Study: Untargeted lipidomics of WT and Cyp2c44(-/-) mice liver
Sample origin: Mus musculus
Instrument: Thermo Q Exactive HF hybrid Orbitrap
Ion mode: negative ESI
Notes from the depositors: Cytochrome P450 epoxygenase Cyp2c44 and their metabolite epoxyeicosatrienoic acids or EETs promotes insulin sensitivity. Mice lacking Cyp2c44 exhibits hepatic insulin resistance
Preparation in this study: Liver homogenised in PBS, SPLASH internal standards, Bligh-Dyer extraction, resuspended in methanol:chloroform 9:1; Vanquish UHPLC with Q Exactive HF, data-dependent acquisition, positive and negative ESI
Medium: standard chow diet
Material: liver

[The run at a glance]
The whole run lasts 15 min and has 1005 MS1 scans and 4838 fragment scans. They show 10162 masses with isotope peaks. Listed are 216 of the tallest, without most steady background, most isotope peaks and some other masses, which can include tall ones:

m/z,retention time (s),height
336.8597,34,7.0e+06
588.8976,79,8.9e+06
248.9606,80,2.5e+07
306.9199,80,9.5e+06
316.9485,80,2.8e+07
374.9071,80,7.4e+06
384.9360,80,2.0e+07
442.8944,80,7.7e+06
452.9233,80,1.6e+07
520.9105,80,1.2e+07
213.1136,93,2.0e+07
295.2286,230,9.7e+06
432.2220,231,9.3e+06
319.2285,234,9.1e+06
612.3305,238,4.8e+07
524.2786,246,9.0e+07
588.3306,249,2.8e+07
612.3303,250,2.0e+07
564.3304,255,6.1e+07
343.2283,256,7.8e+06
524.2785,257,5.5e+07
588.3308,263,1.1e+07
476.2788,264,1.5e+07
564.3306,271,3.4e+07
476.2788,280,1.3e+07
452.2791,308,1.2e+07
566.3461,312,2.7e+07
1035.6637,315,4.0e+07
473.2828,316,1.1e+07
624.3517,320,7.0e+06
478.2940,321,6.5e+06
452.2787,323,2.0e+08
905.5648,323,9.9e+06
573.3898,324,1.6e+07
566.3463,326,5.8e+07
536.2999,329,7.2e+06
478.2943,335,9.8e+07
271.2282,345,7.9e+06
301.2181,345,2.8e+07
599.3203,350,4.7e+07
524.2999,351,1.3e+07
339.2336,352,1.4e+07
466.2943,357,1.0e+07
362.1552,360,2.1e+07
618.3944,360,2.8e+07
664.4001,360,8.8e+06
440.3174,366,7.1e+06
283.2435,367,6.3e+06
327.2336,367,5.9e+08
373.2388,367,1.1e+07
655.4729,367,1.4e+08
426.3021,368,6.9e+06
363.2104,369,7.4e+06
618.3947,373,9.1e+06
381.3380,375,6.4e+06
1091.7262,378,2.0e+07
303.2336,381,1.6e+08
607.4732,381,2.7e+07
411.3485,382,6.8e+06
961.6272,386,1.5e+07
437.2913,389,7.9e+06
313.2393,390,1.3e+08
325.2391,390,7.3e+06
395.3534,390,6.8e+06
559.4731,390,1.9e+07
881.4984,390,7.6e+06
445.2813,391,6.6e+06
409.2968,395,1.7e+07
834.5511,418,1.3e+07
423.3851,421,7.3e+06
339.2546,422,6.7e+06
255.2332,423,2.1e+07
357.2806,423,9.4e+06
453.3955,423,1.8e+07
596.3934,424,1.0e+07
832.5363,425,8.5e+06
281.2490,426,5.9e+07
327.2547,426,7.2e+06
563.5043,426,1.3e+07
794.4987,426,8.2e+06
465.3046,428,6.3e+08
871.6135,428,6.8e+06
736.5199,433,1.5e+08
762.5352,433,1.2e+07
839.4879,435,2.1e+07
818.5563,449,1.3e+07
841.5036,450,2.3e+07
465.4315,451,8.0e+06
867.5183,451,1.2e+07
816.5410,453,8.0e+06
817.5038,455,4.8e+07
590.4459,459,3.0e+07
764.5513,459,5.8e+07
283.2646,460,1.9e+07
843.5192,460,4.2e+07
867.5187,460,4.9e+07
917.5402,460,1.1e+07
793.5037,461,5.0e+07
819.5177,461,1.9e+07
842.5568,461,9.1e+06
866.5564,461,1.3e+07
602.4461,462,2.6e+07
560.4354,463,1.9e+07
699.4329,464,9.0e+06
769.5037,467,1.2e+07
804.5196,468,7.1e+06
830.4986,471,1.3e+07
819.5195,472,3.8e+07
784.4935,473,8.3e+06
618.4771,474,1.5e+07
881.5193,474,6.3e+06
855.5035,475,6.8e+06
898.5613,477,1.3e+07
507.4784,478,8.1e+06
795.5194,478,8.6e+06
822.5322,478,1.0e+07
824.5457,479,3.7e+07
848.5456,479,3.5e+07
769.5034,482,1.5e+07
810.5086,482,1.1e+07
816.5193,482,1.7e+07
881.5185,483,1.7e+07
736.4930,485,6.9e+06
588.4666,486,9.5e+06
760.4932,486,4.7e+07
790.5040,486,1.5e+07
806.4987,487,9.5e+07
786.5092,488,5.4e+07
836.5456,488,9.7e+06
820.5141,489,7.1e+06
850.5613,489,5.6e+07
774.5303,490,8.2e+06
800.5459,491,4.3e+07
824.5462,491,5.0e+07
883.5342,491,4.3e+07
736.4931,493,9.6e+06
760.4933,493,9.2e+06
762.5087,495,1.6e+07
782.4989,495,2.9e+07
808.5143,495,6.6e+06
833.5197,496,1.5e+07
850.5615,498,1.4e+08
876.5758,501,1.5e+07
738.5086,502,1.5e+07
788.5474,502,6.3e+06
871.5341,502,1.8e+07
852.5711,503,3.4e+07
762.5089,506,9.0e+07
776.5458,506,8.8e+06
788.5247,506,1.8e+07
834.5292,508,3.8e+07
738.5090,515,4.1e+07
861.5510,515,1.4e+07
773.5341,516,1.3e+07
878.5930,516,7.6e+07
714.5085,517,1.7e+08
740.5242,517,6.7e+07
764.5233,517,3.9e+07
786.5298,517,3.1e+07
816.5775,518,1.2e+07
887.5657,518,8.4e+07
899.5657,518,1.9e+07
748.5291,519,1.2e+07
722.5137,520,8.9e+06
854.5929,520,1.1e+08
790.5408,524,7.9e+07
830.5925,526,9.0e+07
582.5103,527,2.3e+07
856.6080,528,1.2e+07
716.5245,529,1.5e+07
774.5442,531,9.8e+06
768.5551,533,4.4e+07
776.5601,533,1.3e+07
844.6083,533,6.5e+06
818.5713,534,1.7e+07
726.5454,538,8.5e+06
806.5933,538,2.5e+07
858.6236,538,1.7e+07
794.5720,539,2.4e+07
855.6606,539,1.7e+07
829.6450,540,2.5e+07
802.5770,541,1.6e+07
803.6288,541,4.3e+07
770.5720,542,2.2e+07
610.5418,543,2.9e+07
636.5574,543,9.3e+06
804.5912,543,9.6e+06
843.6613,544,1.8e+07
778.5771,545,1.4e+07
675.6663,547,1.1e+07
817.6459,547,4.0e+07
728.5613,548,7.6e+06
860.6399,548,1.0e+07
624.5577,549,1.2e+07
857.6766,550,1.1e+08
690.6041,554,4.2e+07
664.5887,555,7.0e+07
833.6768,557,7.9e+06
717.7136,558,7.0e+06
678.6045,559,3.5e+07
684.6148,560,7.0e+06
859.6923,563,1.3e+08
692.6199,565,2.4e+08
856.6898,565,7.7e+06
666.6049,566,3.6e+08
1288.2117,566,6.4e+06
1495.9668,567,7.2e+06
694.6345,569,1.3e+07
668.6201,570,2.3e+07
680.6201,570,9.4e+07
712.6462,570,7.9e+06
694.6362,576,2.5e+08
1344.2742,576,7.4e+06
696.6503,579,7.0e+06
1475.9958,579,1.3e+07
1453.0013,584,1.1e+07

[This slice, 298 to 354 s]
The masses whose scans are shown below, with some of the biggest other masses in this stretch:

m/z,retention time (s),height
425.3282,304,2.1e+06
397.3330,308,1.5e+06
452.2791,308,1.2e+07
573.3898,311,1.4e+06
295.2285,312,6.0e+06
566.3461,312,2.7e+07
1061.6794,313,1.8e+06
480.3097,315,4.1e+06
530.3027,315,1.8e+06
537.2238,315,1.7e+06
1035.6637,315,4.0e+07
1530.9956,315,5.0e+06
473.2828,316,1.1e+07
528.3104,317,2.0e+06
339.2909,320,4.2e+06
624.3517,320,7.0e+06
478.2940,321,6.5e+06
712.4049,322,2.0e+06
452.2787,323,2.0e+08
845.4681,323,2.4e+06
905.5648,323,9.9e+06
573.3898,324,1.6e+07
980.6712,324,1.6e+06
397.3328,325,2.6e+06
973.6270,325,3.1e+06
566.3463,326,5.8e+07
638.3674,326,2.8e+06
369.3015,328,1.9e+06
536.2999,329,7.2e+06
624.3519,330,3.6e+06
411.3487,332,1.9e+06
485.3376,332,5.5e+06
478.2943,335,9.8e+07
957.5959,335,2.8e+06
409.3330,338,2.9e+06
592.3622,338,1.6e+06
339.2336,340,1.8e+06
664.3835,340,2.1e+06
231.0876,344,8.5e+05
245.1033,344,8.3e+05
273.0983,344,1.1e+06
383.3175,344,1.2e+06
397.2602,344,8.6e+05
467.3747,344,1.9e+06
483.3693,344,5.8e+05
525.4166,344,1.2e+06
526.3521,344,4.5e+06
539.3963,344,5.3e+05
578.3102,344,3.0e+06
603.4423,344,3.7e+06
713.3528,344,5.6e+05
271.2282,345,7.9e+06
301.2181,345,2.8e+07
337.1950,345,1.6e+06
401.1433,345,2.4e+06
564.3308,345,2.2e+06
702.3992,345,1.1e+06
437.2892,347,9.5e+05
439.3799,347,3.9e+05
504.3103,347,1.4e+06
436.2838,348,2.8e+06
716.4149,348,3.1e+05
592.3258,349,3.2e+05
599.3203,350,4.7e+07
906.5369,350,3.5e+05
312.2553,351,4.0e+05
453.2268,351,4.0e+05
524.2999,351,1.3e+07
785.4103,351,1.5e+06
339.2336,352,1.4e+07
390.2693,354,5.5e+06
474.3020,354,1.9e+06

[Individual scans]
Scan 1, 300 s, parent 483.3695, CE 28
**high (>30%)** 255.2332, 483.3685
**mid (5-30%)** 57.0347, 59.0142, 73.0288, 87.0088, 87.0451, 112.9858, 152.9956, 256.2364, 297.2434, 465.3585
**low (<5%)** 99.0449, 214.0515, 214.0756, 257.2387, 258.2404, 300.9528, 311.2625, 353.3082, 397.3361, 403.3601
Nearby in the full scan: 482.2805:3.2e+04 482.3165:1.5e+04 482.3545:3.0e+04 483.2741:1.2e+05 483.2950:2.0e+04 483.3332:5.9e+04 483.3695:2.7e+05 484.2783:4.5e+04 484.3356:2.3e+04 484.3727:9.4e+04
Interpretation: The ion is C28H51O6-.
Peak formulas, by exact mass:
  483.3685: C28H51O6- (precursor)
  465.3585: C28H49O5- (H2O lost)
  403.3601: C27H47O2- (CH4O4 lost)
  297.2434: C18H33O3- (C10H18O3 lost)
  255.2332: C16H31O2-
  99.0449: C5H7O2-
  87.0451: C4H7O2-
  87.0088: C3H3O3-
  73.0288: C3H5O2-
  59.0142: C2H3O2-
  57.0347: C3H5O-

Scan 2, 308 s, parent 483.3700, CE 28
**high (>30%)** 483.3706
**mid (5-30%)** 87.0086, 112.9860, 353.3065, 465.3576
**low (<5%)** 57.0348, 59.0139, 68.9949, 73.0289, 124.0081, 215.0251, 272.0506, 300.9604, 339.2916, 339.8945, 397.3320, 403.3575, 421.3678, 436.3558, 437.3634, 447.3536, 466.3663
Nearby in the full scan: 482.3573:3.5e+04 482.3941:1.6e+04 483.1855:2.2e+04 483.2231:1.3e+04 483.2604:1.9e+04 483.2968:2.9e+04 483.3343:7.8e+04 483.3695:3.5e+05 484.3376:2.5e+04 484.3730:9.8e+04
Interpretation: The ion is C28H51O6-.
Peak formulas, by exact mass:
  483.3706: C28H51O6- (precursor)
  466.3663: C28H50O5-•
  465.3576: C28H49O5- (H2O lost)
  437.3634: C27H49O4- (CH2O2 lost)
  436.3558: C27H48O4-•
  421.3678: C27H49O3- (CH2O3 lost)
  403.3575: C27H47O2- (CH4O4 lost)
  397.3320: C24H45O4- (C4H6O2 lost)
  353.3065: C22H41O3- (C6H10O3 lost)
  339.2916: C21H39O3- (C7H12O3 lost)
  87.0086: C3H3O3-
  73.0289: C3H5O2-
  59.0139: C2H3O2-
  57.0348: C3H5O-

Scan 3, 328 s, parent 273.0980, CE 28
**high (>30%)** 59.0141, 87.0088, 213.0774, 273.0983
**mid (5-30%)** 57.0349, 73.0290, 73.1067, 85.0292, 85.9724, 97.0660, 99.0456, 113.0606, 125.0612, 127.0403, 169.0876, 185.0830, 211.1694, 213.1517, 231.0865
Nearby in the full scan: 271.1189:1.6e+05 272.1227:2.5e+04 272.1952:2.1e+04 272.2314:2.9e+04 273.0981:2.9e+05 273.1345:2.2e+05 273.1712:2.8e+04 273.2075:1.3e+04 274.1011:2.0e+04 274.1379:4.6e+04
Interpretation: The ion is C12H17O7-.
Peak formulas, by exact mass:
  273.0983: C12H17O7- (precursor)
  213.0774: C10H13O5- (C2H4O2 lost)
  185.0830: C9H13O4- (C3H4O3 lost)
  169.0876: C9H13O3- (C3H4O4 lost)
  127.0403: C6H7O3- (C6H10O4 lost)
  125.0612: C7H9O2- (C5H8O5 lost)
  113.0606: C6H9O2- (C6H8O5 lost)
  99.0456: C5H7O2- (C7H10O5 lost)
  97.0660: C6H9O- (C6H8O6 lost)
  87.0088: C3H3O3- (C9H14O4 lost)
  85.0292: C4H5O2- (C8H12O5 lost)
  73.0290: C3H5O2-
  59.0141: C2H3O2-
  57.0349: C3H5O-

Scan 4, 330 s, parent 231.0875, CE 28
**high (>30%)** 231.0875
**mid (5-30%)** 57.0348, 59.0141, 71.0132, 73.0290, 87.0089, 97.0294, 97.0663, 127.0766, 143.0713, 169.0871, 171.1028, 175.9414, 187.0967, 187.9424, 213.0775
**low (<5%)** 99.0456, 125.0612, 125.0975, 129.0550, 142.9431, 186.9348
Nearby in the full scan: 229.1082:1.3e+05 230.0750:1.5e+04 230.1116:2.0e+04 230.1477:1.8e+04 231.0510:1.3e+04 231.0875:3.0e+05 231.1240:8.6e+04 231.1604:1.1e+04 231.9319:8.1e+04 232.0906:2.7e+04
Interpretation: The ion is C10H15O6-.
Peak formulas, by exact mass:
  231.0875: C10H15O6- (precursor)
  213.0775: C10H13O5- (H2O lost)
  169.0871: C9H13O3- (CH2O3 lost)
  143.0713: C7H11O3- (C3H4O3 lost)
  129.0550: C6H9O3- (C4H6O3 lost)
  127.0766: C7H11O2- (C3H4O4 lost)
  125.0975: C8H13O- (C2H2O5 lost)
  125.0612: C7H9O2- (C3H6O4 lost)
  99.0456: C5H7O2- (C5H8O4 lost)
  97.0663: C6H9O- (C4H6O5 lost)
  97.0294: C5H5O2- (C5H10O4 lost)
  87.0089: C3H3O3- (C7H12O3 lost)
  73.0290: C3H5O2- (C7H10O4 lost)
  71.0132: C3H3O2- (C7H12O4 lost)
  59.0141: C2H3O2- (C8H12O4 lost)
  57.0348: C3H5O- (C7H10O5 lost)

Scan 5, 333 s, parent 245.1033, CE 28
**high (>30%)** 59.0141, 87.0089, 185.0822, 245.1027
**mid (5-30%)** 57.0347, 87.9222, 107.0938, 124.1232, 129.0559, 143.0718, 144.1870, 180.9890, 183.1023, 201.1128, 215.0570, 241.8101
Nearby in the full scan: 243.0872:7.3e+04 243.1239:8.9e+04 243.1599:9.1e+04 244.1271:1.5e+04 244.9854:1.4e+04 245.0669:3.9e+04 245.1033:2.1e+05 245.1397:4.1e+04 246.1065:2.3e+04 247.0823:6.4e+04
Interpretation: The ion is C11H17O6-.
Peak formulas, by exact mass:
  245.1027: C11H17O6- (precursor)
  215.0570: C9H11O6- (C2H6 lost)
  201.1128: C10H17O4- (CO2 lost)
  185.0822: C9H13O4- (C2H4O2 lost)
  183.1023: C10H15O3- (CH2O3 lost)
  143.0718: C7H11O3- (C4H6O3 lost)
  129.0559: C6H9O3- (C5H8O3 lost)
  87.0089: C3H3O3- (C8H14O3 lost)
  59.0141: C2H3O2- (C9H14O4 lost)
  57.0347: C3H5O- (C8H12O5 lost)

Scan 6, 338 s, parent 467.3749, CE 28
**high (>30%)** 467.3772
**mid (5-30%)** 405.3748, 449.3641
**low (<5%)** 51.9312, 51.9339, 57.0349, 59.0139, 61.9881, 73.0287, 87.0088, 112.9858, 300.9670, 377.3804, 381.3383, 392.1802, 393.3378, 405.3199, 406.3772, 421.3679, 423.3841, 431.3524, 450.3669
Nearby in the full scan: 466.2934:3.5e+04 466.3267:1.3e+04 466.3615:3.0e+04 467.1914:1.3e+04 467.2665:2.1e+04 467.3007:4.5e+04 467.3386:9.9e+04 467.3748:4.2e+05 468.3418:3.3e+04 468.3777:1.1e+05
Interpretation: The ion is C28H51O5-.
Peak formulas, by exact mass:
  467.3772: C28H51O5- (precursor)
  449.3641: C28H49O4- (H2O lost)
  431.3524: C28H47O3- (2 H2O lost)
  423.3841: C27H51O3- (CO2 lost)
  421.3679: C27H49O3- (CH2O2 lost)
  405.3748: C27H49O2- (CH2O3 lost)
  393.3378: C25H45O3- (C3H6O2 lost)
  381.3383: C24H45O3- (C4H6O2 lost)
  377.3804: C26H49O- (C2H2O4 lost)
  87.0088: C3H3O3-
  73.0287: C3H5O2-
  59.0139: C2H3O2-
  57.0349: C3H5O-

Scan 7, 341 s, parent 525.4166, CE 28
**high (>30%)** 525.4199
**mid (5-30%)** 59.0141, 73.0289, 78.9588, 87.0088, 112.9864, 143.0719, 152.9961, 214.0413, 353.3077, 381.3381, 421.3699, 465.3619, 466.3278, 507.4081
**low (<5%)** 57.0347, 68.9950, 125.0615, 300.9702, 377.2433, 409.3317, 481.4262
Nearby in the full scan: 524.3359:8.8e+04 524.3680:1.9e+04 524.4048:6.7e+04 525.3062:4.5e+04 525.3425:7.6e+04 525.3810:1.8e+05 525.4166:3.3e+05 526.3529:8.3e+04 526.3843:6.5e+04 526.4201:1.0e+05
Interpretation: Best ion formula, uncertain: C31H57O6-.
Peak formulas, by exact mass:
  525.4199: C31H57O6- (precursor)
  507.4081: C31H55O5- (H2O lost)
  481.4262: C30H57O4- (CO2 lost)
  421.3699: C27H49O3- (C4H8O3 lost)
  409.3317: C25H45O4- (C6H12O2 lost)
  381.3381: C24H45O3- (C7H12O3 lost)
  353.3077: C22H41O3- (C9H16O3 lost)
  143.0719: C7H11O3-
  125.0615: C7H9O2-
  87.0088: C3H3O3-
  73.0289: C3H5O2-
  59.0141: C2H3O2-
  57.0347: C3H5O-

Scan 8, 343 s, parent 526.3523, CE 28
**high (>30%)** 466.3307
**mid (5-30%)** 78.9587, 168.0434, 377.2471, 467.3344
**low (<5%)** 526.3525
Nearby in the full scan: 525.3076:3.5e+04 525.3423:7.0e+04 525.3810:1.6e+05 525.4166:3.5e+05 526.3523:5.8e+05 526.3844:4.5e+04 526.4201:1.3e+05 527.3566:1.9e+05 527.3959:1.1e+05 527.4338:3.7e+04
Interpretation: The ion is C25H53NO8P-.
Peak formulas, by exact mass:
  526.3525: C25H53NO8P- (precursor)
  466.3307: C23H49NO6P- (C2H4O2 lost)
  377.2471: C19H38O5P- (C6H15NO3 lost)
  168.0434: C4H11NO4P-
  78.9587: O3P-

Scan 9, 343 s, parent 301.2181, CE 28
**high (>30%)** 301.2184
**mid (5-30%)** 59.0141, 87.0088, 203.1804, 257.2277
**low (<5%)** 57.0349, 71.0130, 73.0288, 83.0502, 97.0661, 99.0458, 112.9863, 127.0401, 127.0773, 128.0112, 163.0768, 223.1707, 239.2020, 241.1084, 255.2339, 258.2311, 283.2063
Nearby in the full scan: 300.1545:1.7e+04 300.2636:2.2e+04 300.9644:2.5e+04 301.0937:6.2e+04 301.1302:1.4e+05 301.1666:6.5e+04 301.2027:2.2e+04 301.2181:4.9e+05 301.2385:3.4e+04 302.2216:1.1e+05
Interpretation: Probably FA 20:5, C20H30O2, as [M-H]-.
Peak formulas, by exact mass:
  301.2184: C20H29O2- (precursor)
  283.2063: C20H27O- (H2O lost)
  257.2277: C19H29- (CO2 lost)
  223.1707: C14H23O2- (C6H6 lost)
  203.1804: C15H23- (C5H6O2 lost)
  163.0768: C10H11O2- (C10H18 lost)
  127.0773: C7H11O2- (C13H18 lost)
  99.0458: C5H7O2-
  97.0661: C6H9O-
  83.0502: C5H7O-
  73.0288: C3H5O2-
  71.0130: C3H3O2-
  59.0141: C2H3O2-
  57.0349: C3H5O-

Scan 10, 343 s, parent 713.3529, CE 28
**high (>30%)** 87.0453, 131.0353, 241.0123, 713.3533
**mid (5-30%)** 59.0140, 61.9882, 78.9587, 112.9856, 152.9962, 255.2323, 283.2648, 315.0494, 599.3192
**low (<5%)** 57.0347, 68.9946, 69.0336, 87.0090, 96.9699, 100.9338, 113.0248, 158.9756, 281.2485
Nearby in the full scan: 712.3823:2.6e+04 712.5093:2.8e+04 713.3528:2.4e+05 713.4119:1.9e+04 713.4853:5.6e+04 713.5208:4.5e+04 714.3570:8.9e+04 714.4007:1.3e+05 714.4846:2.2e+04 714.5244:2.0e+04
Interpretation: The ion is C32H58O15P-. Likely class: Glycerophospholipids.
Peak formulas, by exact mass:
  713.3533: C32H58O15P- (precursor)
  599.3192: C27H52O12P- (C5H6O3 lost)
  315.0494: C9H16O10P-
  283.2648: C18H35O2-
  255.2323: C16H31O2-
  241.0123: C6H10O8P-
  152.9962: C3H6O5P-
  131.0353: C5H7O4-
  113.0248: C5H5O3-
  87.0453: C4H7O2-
  78.9587: O3P-
  59.0140: C2H3O2-
  57.0347: C3H5O-

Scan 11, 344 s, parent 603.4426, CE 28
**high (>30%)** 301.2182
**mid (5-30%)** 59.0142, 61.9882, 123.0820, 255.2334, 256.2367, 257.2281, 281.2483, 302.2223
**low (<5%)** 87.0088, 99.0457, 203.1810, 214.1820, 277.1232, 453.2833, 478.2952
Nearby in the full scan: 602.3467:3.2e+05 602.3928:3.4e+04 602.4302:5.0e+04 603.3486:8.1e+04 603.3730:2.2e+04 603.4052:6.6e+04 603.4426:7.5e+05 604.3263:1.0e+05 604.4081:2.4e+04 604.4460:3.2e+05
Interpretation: Comes out with scan 9, and together they fit one molecule, C20H30O2, as [M-H]- there and [2M-H]- here. The ion is then C40H59O4-.
Peak formulas, by exact mass:
  301.2182: C20H29O2-
  281.2483: C18H33O2-
  257.2281: C19H29-
  255.2334: C16H31O2-
  123.0820: C8H11O-
  59.0142: C2H3O2-

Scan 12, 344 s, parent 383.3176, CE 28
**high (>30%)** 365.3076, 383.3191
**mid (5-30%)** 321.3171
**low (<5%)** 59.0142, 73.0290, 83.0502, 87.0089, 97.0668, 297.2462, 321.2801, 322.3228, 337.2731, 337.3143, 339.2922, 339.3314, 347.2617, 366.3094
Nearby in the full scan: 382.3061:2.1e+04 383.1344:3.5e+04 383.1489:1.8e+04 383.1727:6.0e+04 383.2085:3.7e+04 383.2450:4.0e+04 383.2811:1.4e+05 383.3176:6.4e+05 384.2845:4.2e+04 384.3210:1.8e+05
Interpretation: Likely formula C23H44O4 ([M-H]-, ion C23H43O4-).
Peak formulas, by exact mass:
  383.3191: C23H43O4- (precursor)
  365.3076: C23H41O3- (H2O lost)
  339.2922: C21H39O3- (C2H4O lost)
  321.3171: C22H41O- (CH2O3 lost)
  87.0089: C3H3O3-
  59.0142: C2H3O2-

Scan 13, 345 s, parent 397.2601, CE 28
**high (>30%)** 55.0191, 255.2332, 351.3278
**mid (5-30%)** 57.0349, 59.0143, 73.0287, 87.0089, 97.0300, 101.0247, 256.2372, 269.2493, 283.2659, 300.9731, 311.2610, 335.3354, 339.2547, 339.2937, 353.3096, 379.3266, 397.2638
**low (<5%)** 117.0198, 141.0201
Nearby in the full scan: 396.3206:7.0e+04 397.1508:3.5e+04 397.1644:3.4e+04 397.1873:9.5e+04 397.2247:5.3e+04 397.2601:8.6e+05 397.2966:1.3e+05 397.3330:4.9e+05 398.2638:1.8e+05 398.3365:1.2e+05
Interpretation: Likely formula C22H38O6 ([M-H]-, ion C22H37O6-).
Peak formulas, by exact mass:
  397.2638: C22H37O6- (precursor)
  339.2547: C20H35O4- (C2H2O2 lost)
  269.2493: C17H33O2- (C5H4O4 lost)
  255.2332: C16H31O2- (C6H6O4 lost)
  141.0201: C6H5O4-
  117.0198: C4H5O4-
  101.0247: C4H5O3-
  97.0300: C5H5O2-
  87.0089: C3H3O3-
  73.0287: C3H5O2-
  59.0143: C2H3O2-
  57.0349: C3H5O-
  55.0191: C3H3O-

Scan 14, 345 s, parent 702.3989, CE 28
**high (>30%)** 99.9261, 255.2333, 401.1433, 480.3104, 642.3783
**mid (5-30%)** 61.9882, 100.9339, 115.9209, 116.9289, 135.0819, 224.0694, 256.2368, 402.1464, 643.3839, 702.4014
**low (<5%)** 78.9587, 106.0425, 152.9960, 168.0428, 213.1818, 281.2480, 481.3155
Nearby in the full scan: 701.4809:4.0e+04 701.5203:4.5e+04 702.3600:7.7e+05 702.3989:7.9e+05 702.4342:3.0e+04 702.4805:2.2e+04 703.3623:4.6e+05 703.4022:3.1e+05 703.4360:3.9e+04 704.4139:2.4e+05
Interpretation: Precursor loses C2H4O2 to 642.3783. By mass alone: 135.0819 C9H11O-. The spectrum may be mixed.

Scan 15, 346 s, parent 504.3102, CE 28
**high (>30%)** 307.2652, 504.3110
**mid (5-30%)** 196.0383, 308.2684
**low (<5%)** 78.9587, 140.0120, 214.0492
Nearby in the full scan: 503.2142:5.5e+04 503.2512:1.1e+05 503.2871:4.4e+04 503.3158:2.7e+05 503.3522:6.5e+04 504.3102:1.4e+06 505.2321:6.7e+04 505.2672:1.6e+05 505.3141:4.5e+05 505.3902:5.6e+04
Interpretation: lysophosphatidylethanolamine; LPE 20:2; C25H48NO7P; [M-H]-.
Peak formulas, by exact mass:
  504.3110: C25H47NO7P- (precursor)
  307.2652: C20H35O2- (C5H12NO5P lost)
  196.0383: C5H11NO5P-
  78.9587: O3P-

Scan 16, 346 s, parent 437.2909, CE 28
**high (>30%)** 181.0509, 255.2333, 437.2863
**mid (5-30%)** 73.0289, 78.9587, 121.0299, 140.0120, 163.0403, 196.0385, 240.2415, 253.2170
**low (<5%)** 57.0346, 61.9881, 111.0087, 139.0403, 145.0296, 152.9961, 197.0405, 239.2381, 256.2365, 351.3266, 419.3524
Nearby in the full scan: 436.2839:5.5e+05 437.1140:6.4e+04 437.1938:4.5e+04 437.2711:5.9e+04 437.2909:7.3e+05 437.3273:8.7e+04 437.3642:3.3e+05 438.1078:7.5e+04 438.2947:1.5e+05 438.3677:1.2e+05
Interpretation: Ranked ion formulas (unconfirmed): C25H41O6-, score 0.88. If right, neutral C25H42O6, [M-H]-. Under C25H41O6-: fragments: 255.2333 C16H31O2-, 253.2170 C16H29O2-, 181.0509 C9H9O4-, 163.0403 C9H7O3-, 121.0299 C7H5O2-, 73.0289 C3H5O2-.

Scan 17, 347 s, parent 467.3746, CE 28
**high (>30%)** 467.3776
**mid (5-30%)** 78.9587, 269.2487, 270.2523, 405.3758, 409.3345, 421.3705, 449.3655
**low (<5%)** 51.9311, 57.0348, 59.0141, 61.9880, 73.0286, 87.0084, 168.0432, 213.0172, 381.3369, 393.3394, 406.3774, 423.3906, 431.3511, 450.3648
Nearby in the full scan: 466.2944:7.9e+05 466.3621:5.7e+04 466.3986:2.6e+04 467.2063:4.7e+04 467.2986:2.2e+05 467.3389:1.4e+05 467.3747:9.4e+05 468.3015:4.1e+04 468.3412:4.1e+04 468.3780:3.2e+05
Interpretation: Best ion formula, uncertain: C28H51O5-.
Peak formulas, by exact mass:
  467.3776: C28H51O5- (precursor)
  449.3655: C28H49O4- (H2O lost)
  421.3705: C27H49O3- (CH2O2 lost)
  409.3345: C25H45O4- (C3H6O lost)
  405.3758: C27H49O2- (CH2O3 lost)
  393.3394: C25H45O3- (C3H6O2 lost)
  381.3369: C24H45O3- (C4H6O2 lost)
  269.2487: C17H33O2- (C11H18O3 lost)
  87.0084: C3H3O3-
  73.0286: C3H5O2-
  59.0141: C2H3O2-
  57.0348: C3H5O-

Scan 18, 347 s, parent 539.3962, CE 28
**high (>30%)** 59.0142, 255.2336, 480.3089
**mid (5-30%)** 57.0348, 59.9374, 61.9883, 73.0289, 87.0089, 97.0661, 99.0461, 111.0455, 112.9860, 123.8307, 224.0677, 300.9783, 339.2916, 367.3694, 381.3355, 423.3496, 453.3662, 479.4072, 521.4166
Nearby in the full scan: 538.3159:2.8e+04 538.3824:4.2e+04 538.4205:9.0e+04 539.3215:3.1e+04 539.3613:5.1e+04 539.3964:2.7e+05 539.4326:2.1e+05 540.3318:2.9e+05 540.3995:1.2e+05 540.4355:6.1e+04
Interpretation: The ion is C31H55O7-. Another ion of the same compound would help confirm this.
Peak formulas, by exact mass:
  423.3496: C26H47O4- (C5H8O3 lost)
  339.2916: C21H39O3-
  255.2336: C16H31O2-
  111.0455: C6H7O2-
  99.0461: C5H7O2-
  97.0661: C6H9O-
  87.0089: C3H3O3-
  73.0289: C3H5O2-
  59.0142: C2H3O2-
  57.0348: C3H5O-

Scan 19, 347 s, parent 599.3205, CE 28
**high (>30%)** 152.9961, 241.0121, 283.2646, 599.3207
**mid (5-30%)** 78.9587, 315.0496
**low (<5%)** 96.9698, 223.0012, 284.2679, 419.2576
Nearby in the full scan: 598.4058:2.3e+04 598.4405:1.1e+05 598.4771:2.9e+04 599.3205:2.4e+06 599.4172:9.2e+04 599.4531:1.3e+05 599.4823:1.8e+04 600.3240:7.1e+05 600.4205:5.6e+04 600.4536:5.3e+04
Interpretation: Lipid: LPI 18:0 (C27H53O12P, [M-H]-).
Peak formulas, by exact mass:
  599.3207: C27H52O12P- (precursor)
  419.2576: C21H40O6P- (C6H12O6 lost)
  315.0496: C9H16O10P-
  283.2646: C18H35O2-
  241.0121: C6H10O8P-
  152.9961: C3H6O5P-
  78.9587: O3P-

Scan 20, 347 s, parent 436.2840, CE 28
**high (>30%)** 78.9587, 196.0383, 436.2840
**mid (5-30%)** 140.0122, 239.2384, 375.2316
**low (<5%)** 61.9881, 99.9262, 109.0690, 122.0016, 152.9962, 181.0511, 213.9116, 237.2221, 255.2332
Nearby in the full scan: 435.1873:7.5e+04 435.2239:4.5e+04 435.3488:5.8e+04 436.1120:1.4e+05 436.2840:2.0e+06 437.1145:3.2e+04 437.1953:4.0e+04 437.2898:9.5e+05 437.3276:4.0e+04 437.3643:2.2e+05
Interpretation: The ion is C21H43NO6P-.
Peak formulas, by exact mass:
  436.2840: C21H43NO6P- (precursor)
  375.2316: C19H36O5P- (C2H7NO lost)
  255.2332: C16H31O2- (C5H12NO4P lost)
  239.2384: C16H31O- (C5H12NO5P lost)
  196.0383: C5H11NO5P-
  152.9962: C3H6O5P-
  140.0122: C2H7NO4P-
  78.9587: O3P-

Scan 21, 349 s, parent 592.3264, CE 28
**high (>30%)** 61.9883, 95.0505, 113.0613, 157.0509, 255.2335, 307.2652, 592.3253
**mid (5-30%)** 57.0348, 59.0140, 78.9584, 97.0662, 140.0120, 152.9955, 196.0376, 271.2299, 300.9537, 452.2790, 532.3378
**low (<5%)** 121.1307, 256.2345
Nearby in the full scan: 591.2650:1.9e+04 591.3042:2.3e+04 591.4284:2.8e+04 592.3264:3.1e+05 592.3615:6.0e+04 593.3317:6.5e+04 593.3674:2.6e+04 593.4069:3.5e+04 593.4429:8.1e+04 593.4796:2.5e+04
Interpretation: Best ion formula, uncertain: C28H51NO10P-.
Peak formulas, by exact mass:
  592.3253: C28H51NO10P- (precursor)
  452.2790: C21H43NO7P- (C7H8O3 lost)
  307.2652: C20H35O2-
  255.2335: C16H31O2-
  196.0376: C5H11NO5P-
  157.0509: C7H9O4-
  152.9955: C3H6O5P-
  140.0120: C2H7NO4P-
  113.0613: C6H9O2-
  97.0662: C6H9O-
  95.0505: C6H7O-
  78.9584: O3P-
  59.0140: C2H3O2-
  57.0348: C3H5O-

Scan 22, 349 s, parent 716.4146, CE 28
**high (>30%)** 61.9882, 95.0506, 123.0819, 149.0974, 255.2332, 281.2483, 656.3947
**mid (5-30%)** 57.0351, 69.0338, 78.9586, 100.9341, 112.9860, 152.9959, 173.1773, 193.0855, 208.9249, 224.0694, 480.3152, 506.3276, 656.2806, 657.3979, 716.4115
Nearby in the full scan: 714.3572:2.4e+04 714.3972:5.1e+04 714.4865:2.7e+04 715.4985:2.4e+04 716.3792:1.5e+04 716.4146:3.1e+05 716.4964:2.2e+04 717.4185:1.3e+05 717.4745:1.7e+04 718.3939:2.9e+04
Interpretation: Precursor loses C2H4O2 to 656.3947. By mass alone: 173.1773 C8H21N4-, 149.0974 C10H13O-, 123.0819 C8H11O-, 95.0506 C6H7O-, 57.0351 C3H5O-.

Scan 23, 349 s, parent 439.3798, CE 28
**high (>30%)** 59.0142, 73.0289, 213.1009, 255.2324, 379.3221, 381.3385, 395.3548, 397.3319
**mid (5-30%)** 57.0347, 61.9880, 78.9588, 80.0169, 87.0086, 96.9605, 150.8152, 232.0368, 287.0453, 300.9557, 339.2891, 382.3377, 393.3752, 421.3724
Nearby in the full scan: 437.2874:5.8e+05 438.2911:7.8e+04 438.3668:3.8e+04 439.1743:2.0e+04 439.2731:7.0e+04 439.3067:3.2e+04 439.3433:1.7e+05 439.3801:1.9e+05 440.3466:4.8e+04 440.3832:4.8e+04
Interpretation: Precursor loses C3H6 to 397.3319. By mass alone: 87.0086 C3H3O3-, 59.0142 C2H3O2-, 57.0347 C3H5O-. The spectrum may be mixed.

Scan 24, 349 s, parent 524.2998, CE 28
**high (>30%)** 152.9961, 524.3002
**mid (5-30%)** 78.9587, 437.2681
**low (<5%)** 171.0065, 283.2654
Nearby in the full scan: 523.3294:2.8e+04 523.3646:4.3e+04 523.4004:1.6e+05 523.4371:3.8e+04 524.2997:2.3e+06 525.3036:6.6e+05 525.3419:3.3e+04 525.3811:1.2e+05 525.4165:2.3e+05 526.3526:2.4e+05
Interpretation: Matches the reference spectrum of LPS 18:0: C24H48NO9P, ion [M-H]-.
Peak formulas, by exact mass:
  524.3002: C24H47NO9P- (precursor)
  437.2681: C21H42O7P- (C3H5NO2 lost)
  283.2654: C18H35O2-
  171.0065: C3H8O6P-
  152.9961: C3H6O5P-
  78.9587: O3P-

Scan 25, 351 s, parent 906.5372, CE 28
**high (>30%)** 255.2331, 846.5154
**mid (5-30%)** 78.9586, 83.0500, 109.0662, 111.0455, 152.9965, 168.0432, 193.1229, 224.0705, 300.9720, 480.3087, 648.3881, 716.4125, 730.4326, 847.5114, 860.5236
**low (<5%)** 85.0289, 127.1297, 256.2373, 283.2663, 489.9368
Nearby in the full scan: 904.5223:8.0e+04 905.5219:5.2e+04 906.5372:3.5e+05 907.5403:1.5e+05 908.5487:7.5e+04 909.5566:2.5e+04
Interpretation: Precursor loses C2H4O2 to 846.5154. By mass alone: 111.0455 C6H7O2-, 109.0662 C7H9O-.

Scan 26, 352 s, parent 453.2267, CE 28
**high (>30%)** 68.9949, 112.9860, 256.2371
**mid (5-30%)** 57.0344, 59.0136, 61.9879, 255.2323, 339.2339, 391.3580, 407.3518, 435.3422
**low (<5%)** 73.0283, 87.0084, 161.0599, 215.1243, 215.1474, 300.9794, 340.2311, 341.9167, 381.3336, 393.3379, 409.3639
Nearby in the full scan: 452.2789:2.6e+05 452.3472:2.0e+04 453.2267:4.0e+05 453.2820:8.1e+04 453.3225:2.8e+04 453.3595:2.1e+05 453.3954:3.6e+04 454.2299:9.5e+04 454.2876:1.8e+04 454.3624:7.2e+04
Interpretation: The ion is C25H32F3O4-. Another ion of the same compound would help confirm this.
Peak formulas, by exact mass:
  112.9860: C2F3O2-
  87.0084: C3H3O3-
  68.9949: CF3-
  59.0136: C2H3O2-
  57.0344: C3H5O-

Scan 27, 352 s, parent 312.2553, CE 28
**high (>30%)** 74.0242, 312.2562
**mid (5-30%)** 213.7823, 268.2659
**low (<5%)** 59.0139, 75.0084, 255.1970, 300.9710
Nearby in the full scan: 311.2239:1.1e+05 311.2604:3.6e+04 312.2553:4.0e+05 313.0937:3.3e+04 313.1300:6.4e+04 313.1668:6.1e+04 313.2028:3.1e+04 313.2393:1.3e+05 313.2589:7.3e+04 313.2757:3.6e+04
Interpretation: N-palmitoylglycine, CCCCCCCCCCCCCCCC(=O)NCC(=O)O or a close isomer (C18H35NO3, [M-H]-).
Peak formulas, by exact mass:
  312.2562: C18H34NO3- (precursor)
  268.2659: C17H34NO- (CO2 lost)
  74.0242: C2H4NO2-

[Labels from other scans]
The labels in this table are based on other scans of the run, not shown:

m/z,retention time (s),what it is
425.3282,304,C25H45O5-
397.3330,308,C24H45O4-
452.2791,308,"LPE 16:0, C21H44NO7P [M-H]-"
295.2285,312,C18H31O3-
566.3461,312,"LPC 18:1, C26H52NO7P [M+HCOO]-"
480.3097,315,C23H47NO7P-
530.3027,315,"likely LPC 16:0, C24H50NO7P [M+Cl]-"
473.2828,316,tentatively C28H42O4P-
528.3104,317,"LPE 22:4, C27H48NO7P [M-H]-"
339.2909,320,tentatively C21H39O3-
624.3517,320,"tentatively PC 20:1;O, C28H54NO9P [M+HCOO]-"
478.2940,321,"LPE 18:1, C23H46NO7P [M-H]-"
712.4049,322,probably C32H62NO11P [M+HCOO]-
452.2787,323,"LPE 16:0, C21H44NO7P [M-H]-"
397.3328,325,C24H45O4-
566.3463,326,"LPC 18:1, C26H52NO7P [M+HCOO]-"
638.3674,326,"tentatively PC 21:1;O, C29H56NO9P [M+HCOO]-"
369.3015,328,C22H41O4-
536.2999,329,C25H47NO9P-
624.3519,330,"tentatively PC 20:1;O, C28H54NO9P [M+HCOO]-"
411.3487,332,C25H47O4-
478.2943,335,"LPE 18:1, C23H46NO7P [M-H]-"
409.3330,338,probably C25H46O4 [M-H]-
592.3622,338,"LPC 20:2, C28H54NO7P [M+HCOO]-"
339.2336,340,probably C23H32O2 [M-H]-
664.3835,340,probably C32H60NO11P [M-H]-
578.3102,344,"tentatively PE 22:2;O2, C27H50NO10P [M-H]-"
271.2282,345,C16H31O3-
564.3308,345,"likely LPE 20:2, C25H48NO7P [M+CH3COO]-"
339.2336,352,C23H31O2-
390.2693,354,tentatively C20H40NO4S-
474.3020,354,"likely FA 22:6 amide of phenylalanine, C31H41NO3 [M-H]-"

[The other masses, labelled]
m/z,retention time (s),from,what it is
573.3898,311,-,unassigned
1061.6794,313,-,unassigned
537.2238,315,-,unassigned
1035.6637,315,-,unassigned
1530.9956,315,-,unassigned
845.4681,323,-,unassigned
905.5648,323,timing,probably [2M-H]- of the molecule that gives 452.2787 (LPE 16:0)
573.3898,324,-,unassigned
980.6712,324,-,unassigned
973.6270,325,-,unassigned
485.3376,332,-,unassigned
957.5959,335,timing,probably [2M-H]- of the molecule that gives 478.2943 (LPE 18:1)
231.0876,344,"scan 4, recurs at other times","C10H15O6- (perhaps background, or a peak's tail)"
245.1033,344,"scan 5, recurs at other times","C11H17O6- (perhaps background, or a peak's tail)"
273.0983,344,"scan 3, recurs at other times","C12H17O7- (perhaps background, or a peak's tail)"
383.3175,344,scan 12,probably C23H44O4 [M-H]-
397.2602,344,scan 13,probably C22H38O6 [M-H]-
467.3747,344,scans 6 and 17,C28H51O5-
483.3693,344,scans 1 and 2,C28H51O6-
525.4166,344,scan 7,tentatively C31H57O6-
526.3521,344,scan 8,C25H53NO8P-
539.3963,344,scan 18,probably C31H55O7-
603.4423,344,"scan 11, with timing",probably [2M-H]- of the molecule that gives 301.2181 (likely FA 20:5)
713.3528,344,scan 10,C32H58O15P-
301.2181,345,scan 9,"likely FA 20:5, C20H30O2 [M-H]-"
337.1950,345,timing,probably [M+Cl]- of the molecule that gives 301.2181 (likely FA 20:5)
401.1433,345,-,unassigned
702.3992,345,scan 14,unassigned
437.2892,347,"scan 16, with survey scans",probably an isotope peak of 436.2838
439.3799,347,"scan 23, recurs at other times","unassigned (perhaps background, or a peak's tail)"
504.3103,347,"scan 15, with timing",probably [M-H]- of the molecule that gives 564.3308 (likely LPE 20:2)
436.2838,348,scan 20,C21H43NO6P-
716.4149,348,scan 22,unassigned
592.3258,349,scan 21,tentatively C28H51NO10P-
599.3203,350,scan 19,"LPI 18:0, C27H53O12P [M-H]-"
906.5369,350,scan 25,unassigned
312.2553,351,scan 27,"N-palmitoylglycine or an isomer, C18H35NO3 [M-H]-"
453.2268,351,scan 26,probably C25H32F3O4-
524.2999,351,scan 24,"putatively LPS 18:0, C24H48NO9P [M-H]-"
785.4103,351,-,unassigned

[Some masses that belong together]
- At 323 s, 2 masses probably come from one molecule, LPE 16:0 (C21H44NO7P): 452.2787 [M-H]- and 905.5648 [2M-H]-.
- At 335 s, 2 masses probably come from one molecule, LPE 18:1 (C23H46NO7P): 478.2943 [M-H]- and 957.5959 [2M-H]-.
- At 345 s, 3 masses probably come from one molecule, likely FA 20:5 (C20H30O2): 301.2181 [M-H]-, 337.1950 [M+Cl]- and 603.4423 [2M-H]-.
- At 345 s, 2 masses probably come from one molecule, likely LPE 20:2 (C25H48NO7P): 564.3308 [M+CH3COO]- and 504.3103 [M-H]-.